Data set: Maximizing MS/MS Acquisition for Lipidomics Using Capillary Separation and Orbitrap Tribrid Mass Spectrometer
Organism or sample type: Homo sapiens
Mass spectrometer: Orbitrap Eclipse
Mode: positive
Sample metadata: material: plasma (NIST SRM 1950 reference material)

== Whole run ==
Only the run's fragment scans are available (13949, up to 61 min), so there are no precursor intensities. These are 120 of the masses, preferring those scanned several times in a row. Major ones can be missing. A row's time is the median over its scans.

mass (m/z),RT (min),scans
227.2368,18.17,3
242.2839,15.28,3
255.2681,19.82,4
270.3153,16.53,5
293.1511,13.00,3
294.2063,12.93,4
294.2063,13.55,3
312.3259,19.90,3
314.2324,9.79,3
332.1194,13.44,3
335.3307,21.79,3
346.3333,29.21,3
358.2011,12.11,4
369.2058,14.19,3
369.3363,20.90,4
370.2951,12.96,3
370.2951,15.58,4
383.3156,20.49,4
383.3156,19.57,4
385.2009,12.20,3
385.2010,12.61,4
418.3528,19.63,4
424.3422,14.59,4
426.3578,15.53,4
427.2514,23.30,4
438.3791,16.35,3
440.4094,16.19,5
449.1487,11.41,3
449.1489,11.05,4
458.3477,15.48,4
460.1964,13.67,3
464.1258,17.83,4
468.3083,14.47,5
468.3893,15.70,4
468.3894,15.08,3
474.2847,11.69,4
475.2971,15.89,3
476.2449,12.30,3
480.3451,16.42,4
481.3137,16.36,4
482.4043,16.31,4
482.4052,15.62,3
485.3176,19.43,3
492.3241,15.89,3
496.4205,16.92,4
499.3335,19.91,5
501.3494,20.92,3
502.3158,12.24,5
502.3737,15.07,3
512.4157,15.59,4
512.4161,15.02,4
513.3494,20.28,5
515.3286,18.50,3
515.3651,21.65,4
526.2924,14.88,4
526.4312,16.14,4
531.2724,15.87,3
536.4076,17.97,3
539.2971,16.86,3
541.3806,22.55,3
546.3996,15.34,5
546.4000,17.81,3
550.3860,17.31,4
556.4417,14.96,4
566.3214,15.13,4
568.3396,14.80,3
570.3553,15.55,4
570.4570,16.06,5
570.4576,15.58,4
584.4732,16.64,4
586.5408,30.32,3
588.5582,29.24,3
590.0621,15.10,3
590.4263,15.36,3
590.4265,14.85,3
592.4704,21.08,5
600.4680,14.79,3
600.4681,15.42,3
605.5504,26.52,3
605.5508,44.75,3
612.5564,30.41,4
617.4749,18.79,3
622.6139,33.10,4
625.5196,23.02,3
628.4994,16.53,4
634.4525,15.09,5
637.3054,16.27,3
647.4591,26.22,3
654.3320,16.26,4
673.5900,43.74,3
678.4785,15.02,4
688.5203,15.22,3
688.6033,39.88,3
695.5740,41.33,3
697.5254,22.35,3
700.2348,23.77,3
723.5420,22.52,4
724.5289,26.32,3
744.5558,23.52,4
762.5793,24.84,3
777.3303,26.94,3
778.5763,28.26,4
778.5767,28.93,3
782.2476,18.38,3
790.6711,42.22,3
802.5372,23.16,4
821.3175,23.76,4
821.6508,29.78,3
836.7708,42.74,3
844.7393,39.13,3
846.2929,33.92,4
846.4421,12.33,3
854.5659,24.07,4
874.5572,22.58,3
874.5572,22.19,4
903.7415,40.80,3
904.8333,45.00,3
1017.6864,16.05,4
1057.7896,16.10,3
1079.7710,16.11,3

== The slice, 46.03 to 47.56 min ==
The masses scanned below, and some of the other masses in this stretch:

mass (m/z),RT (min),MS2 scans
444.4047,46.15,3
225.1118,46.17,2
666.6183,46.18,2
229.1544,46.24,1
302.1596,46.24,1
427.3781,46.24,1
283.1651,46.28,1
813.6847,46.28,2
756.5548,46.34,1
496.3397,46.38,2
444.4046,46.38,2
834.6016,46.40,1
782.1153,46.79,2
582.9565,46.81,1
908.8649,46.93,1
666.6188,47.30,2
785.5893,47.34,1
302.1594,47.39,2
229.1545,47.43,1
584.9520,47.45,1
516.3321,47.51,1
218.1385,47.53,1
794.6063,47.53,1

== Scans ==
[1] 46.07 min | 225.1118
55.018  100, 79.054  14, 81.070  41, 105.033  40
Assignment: Likely formula C12H16O4 ([M+H]+, ion C12H17O4+). Confidence 0.93.
Fragment ions: 105.033: C7H5O+; 81.070: C6H9+; 79.054: C6H7+; 55.018: C3H3O+
Structure candidates for C12H16O4 [M+H]+, most likely first: (2-prop-2-enoyloxycyclohexyl) prop-2-enoate, C=CC(=O)OC1CCCCC1OC(=O)C=C 0.10; (4-prop-2-enoyloxycyclohexyl) prop-2-enoate, C=CC(=O)OC1CCC(OC(=O)C=C)CC1 0.08; (3-prop-2-enoyloxycyclohexyl) prop-2-enoate, C=CC(=O)OC1CCCC(OC(=O)C=C)C1 0.03; not listed 0.79

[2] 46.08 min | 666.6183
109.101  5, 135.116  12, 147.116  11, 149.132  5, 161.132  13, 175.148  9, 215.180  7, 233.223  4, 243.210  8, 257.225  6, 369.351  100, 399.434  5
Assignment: CE 18:2, C45H76O2, [M+NH4]+; cholesteryl ester by its class-specific fragments. The chain is known only by its carbons and double bonds.
Fragment ions: 369.351: C27H45+; 257.225: C19H29+; 243.210: C18H27+; 175.148: C13H19+; 161.132: C12H17+; 149.132: C11H17+; 147.116: C11H15+; 135.116: C10H15+; 109.101: C8H13+

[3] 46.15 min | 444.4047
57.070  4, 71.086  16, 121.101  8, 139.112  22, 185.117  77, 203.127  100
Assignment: The ion is C26H54NO4+. Confidence 1.00.
Fragment ions: 203.127: C10H19O4+; 185.117: C10H17O3+; 139.112: C9H15O+; 121.101: C9H13+; 71.086: C5H11+; 57.070: C4H9+

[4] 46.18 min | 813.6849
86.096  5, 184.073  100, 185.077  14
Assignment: SM 42:2;O2, C47H93N2O6P, [M+H]+; sphingomyelin by its class-specific fragments.
Fragment ions: 184.073: C5H15NO4P+; 86.096: C5H12N+

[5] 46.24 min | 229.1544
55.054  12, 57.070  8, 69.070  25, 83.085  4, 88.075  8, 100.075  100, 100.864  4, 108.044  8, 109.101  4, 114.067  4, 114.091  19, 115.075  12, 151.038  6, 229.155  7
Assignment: Ion formula probably C11H21N2O3+. Confidence 0.81.
Fragment ions: 229.155: C11H21N2O3+ precursor; 115.075: C6H11O2+; 114.091: C6H12NO+; 109.101: C8H13+; 108.044: C6H6NO+; 100.075: C5H10NO+; 88.075: C4H10NO+; 83.085: C6H11+; 69.070: C5H9+; 57.070: C4H9+; 55.054: C4H7+

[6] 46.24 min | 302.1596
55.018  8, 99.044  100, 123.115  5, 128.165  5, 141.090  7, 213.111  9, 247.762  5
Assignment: Likely formula C14H20O6 ([M+NH4]+, ion C14H24NO6+). Confidence 0.96.
Fragment ions: 213.111: C11H17O4+ (C3H7NO2 lost); 141.090: C8H13O2+; 99.044: C5H7O2+; 55.018: C3H3O+

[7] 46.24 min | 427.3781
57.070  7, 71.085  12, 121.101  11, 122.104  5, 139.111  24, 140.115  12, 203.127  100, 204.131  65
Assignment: Likely formula C26H50O4 ([M+H]+, ion C26H51O4+). Confidence 0.99. Class: Fatty Acyls.
Fragment ions: 203.127: C10H19O4+; 139.111: C9H15O+; 121.101: C9H13+; 71.085: C5H11+; 57.070: C4H9+

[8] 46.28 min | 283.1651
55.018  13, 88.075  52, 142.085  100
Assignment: Ion formula probably C14H23N2O4+. Confidence 0.74.
Fragment ions: 142.085: C7H12NO2+; 88.075: C4H10NO+; 55.018: C3H3O+

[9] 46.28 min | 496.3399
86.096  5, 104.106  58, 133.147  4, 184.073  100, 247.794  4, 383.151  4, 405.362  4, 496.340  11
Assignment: Level 3: LPC 16:0 | C24H50NO7P | [M+H]+.
Fragment ions: 496.340: C24H51NO7P+ precursor; 184.073: C5H15NO4P+; 104.106: C5H14NO+; 86.096: C5H12N+

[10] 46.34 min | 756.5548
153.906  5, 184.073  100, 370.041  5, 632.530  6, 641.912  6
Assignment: PC 34:3, C42H78NO8P, [M+H]+; phosphatidylcholine by its class-specific fragments. Sum composition; the individual chains are not resolved.
Fragment ions: 184.073: C5H15NO4P+

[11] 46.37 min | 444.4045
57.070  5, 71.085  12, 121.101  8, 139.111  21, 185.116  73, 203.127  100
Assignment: The ion is C26H54NO4+. Confidence 1.00. Class: Fatty Acyls.
Fragment ions: 203.127: C10H19O4+; 185.116: C10H17O3+; 139.111: C9H15O+; 121.101: C9H13+; 71.085: C5H11+; 57.070: C4H9+

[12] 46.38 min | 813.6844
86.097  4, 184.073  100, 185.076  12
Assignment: SM 42:2;O2, C47H93N2O6P, [M+H]+; sphingomyelin by its class-specific fragments.
Fragment ions: 184.073: C5H15NO4P+; 86.097: C5H12N+

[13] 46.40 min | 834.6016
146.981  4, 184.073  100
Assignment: Likely formula C48H84NO8P ([M+H]+, ion C48H85NO8P+). Confidence 0.93. Class: Glycerophospholipids.
Fragment ions: 184.073: C5H15NO4P+

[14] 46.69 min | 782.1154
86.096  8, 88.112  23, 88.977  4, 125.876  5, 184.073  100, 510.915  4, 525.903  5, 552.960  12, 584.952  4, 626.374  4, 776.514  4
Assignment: Fragments with one fitting formula: 88.112 C5H14N+, 86.096 C5H12N+.

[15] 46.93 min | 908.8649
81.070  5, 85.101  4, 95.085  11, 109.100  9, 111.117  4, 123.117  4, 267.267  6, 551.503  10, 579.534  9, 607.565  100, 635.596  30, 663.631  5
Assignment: triacylglycerol; TG 54:0; C57H110O6; [M+NH4]+.
Fragment ions: 635.596: C41H79O4+; 607.565: C39H75O4+; 579.534: C37H71O4+; 551.503: C35H67O4+; 267.267: C18H35O+; 123.117: C9H15+; 111.117: C8H15+; 109.100: C8H13+; 95.085: C7H11+; 85.101: C6H13+; 81.070: C6H9+

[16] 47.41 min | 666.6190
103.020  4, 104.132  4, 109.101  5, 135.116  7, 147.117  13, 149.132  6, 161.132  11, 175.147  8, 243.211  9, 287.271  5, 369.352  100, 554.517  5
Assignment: Fragments are those of a cholesteryl ester. Mass fits CE 18:2, C45H76O2, as [M+NH4]+. Double-bond position and branching are not determined.
Fragment ions: 369.352: C27H45+; 243.211: C18H27+; 175.147: C13H19+; 161.132: C12H17+; 149.132: C11H17+; 147.117: C11H15+; 135.116: C10H15+; 109.101: C8H13+

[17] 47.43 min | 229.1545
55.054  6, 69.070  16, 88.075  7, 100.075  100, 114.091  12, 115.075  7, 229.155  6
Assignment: Ion formula probably C11H21N2O3+. Confidence 0.81.
Fragment ions: 229.155: C11H21N2O3+ precursor; 115.075: C6H11O2+; 114.091: C6H12NO+; 100.075: C5H10NO+; 88.075: C4H10NO+; 69.070: C5H9+; 55.054: C4H7+

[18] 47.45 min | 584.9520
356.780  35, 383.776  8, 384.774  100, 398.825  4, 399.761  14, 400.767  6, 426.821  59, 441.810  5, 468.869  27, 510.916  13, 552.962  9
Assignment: Reads as inorganic or metal-containing ion. Confidence 0.80.

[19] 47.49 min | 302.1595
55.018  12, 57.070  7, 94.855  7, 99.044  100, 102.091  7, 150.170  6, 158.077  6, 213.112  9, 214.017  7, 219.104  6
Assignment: Likely formula C14H20O6 ([M+NH4]+, ion C14H24NO6+). Confidence 0.93.
Fragment ions: 213.112: C11H17O4+ (C3H7NO2 lost); 99.044: C5H7O2+; 57.070: C4H9+; 55.018: C3H3O+

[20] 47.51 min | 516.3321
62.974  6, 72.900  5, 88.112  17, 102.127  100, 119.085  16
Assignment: Tentative formulas, best first: C30H46NO6+ 0.83. Assuming C30H46NO6+: peaks explained: 119.085 C9H11+, 102.127 C6H16N+, 88.112 C5H14N+.

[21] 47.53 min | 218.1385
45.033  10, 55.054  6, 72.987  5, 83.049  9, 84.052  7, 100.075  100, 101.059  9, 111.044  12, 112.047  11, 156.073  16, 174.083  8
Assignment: The ion is C10H20NO4+. Confidence 1.00.
Fragment ions: 111.044: C6H7O2+; 101.059: C5H9O2+; 100.075: C5H10NO+; 83.049: C5H7O+; 55.054: C4H7+; 45.033: C2H5O+

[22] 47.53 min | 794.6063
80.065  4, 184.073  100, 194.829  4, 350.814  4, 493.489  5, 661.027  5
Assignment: ether phosphatidylcholine; PC O-38:5; C46H84NO7P; [M+H]+. Sum composition; the individual chains are not resolved.
Fragment ions: 184.073: C5H15NO4P+

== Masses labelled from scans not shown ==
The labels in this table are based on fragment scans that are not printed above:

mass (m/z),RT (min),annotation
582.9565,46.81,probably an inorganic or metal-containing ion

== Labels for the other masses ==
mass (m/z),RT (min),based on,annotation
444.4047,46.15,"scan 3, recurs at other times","C26H54NO4+ (perhaps background, or a peak's tail)"
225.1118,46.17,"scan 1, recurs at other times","probably C12H16O4 [M+H]+ (perhaps background, or a peak's tail)"
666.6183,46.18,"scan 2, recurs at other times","CE 18:2, C45H76O2 [M+NH4]+ (perhaps background, or a peak's tail)"
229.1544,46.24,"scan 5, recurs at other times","tentatively C11H21N2O3+ (perhaps background, or a peak's tail)"
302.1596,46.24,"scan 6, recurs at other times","probably C14H20O6 [M+NH4]+ (perhaps background, or a peak's tail)"
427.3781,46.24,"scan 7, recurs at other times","probably C26H50O4 [M+H]+ (perhaps background, or a peak's tail)"
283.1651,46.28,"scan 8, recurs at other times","tentatively C14H23N2O4+ (perhaps background, or a peak's tail)"
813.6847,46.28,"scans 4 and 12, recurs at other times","SM 42:2;O2, C47H93N2O6P [M+H]+ (perhaps background, or a peak's tail)"
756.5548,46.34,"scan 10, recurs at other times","PC 34:3, C42H78NO8P [M+H]+ (perhaps background, or a peak's tail)"
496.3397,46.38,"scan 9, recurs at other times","LPC 16:0, C24H50NO7P [M+H]+ (perhaps background, or a peak's tail)"
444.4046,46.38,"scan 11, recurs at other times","C26H54NO4+ (perhaps background, or a peak's tail)"
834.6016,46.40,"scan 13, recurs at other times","probably C48H84NO8P [M+H]+ (perhaps background, or a peak's tail)"
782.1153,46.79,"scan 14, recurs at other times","unlabelled (perhaps background, or a peak's tail)"
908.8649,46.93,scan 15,"TG 54:0, C57H110O6 [M+NH4]+"
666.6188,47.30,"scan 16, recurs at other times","CE 18:2, C45H76O2 [M+NH4]+ (perhaps background, or a peak's tail)"
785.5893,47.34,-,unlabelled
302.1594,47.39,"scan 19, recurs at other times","probably C14H20O6 [M+NH4]+ (perhaps background, or a peak's tail)"
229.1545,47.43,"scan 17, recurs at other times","tentatively C11H21N2O3+ (perhaps background, or a peak's tail)"
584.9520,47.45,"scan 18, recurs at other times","probably an inorganic or metal-containing ion (perhaps background, or a peak's tail)"
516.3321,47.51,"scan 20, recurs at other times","unlabelled (perhaps background, or a peak's tail)"
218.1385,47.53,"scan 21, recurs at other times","C10H20NO4+ (perhaps background, or a peak's tail)"
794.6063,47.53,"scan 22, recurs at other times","PC O-38:5, C46H84NO7P [M+H]+ (perhaps background, or a peak's tail)"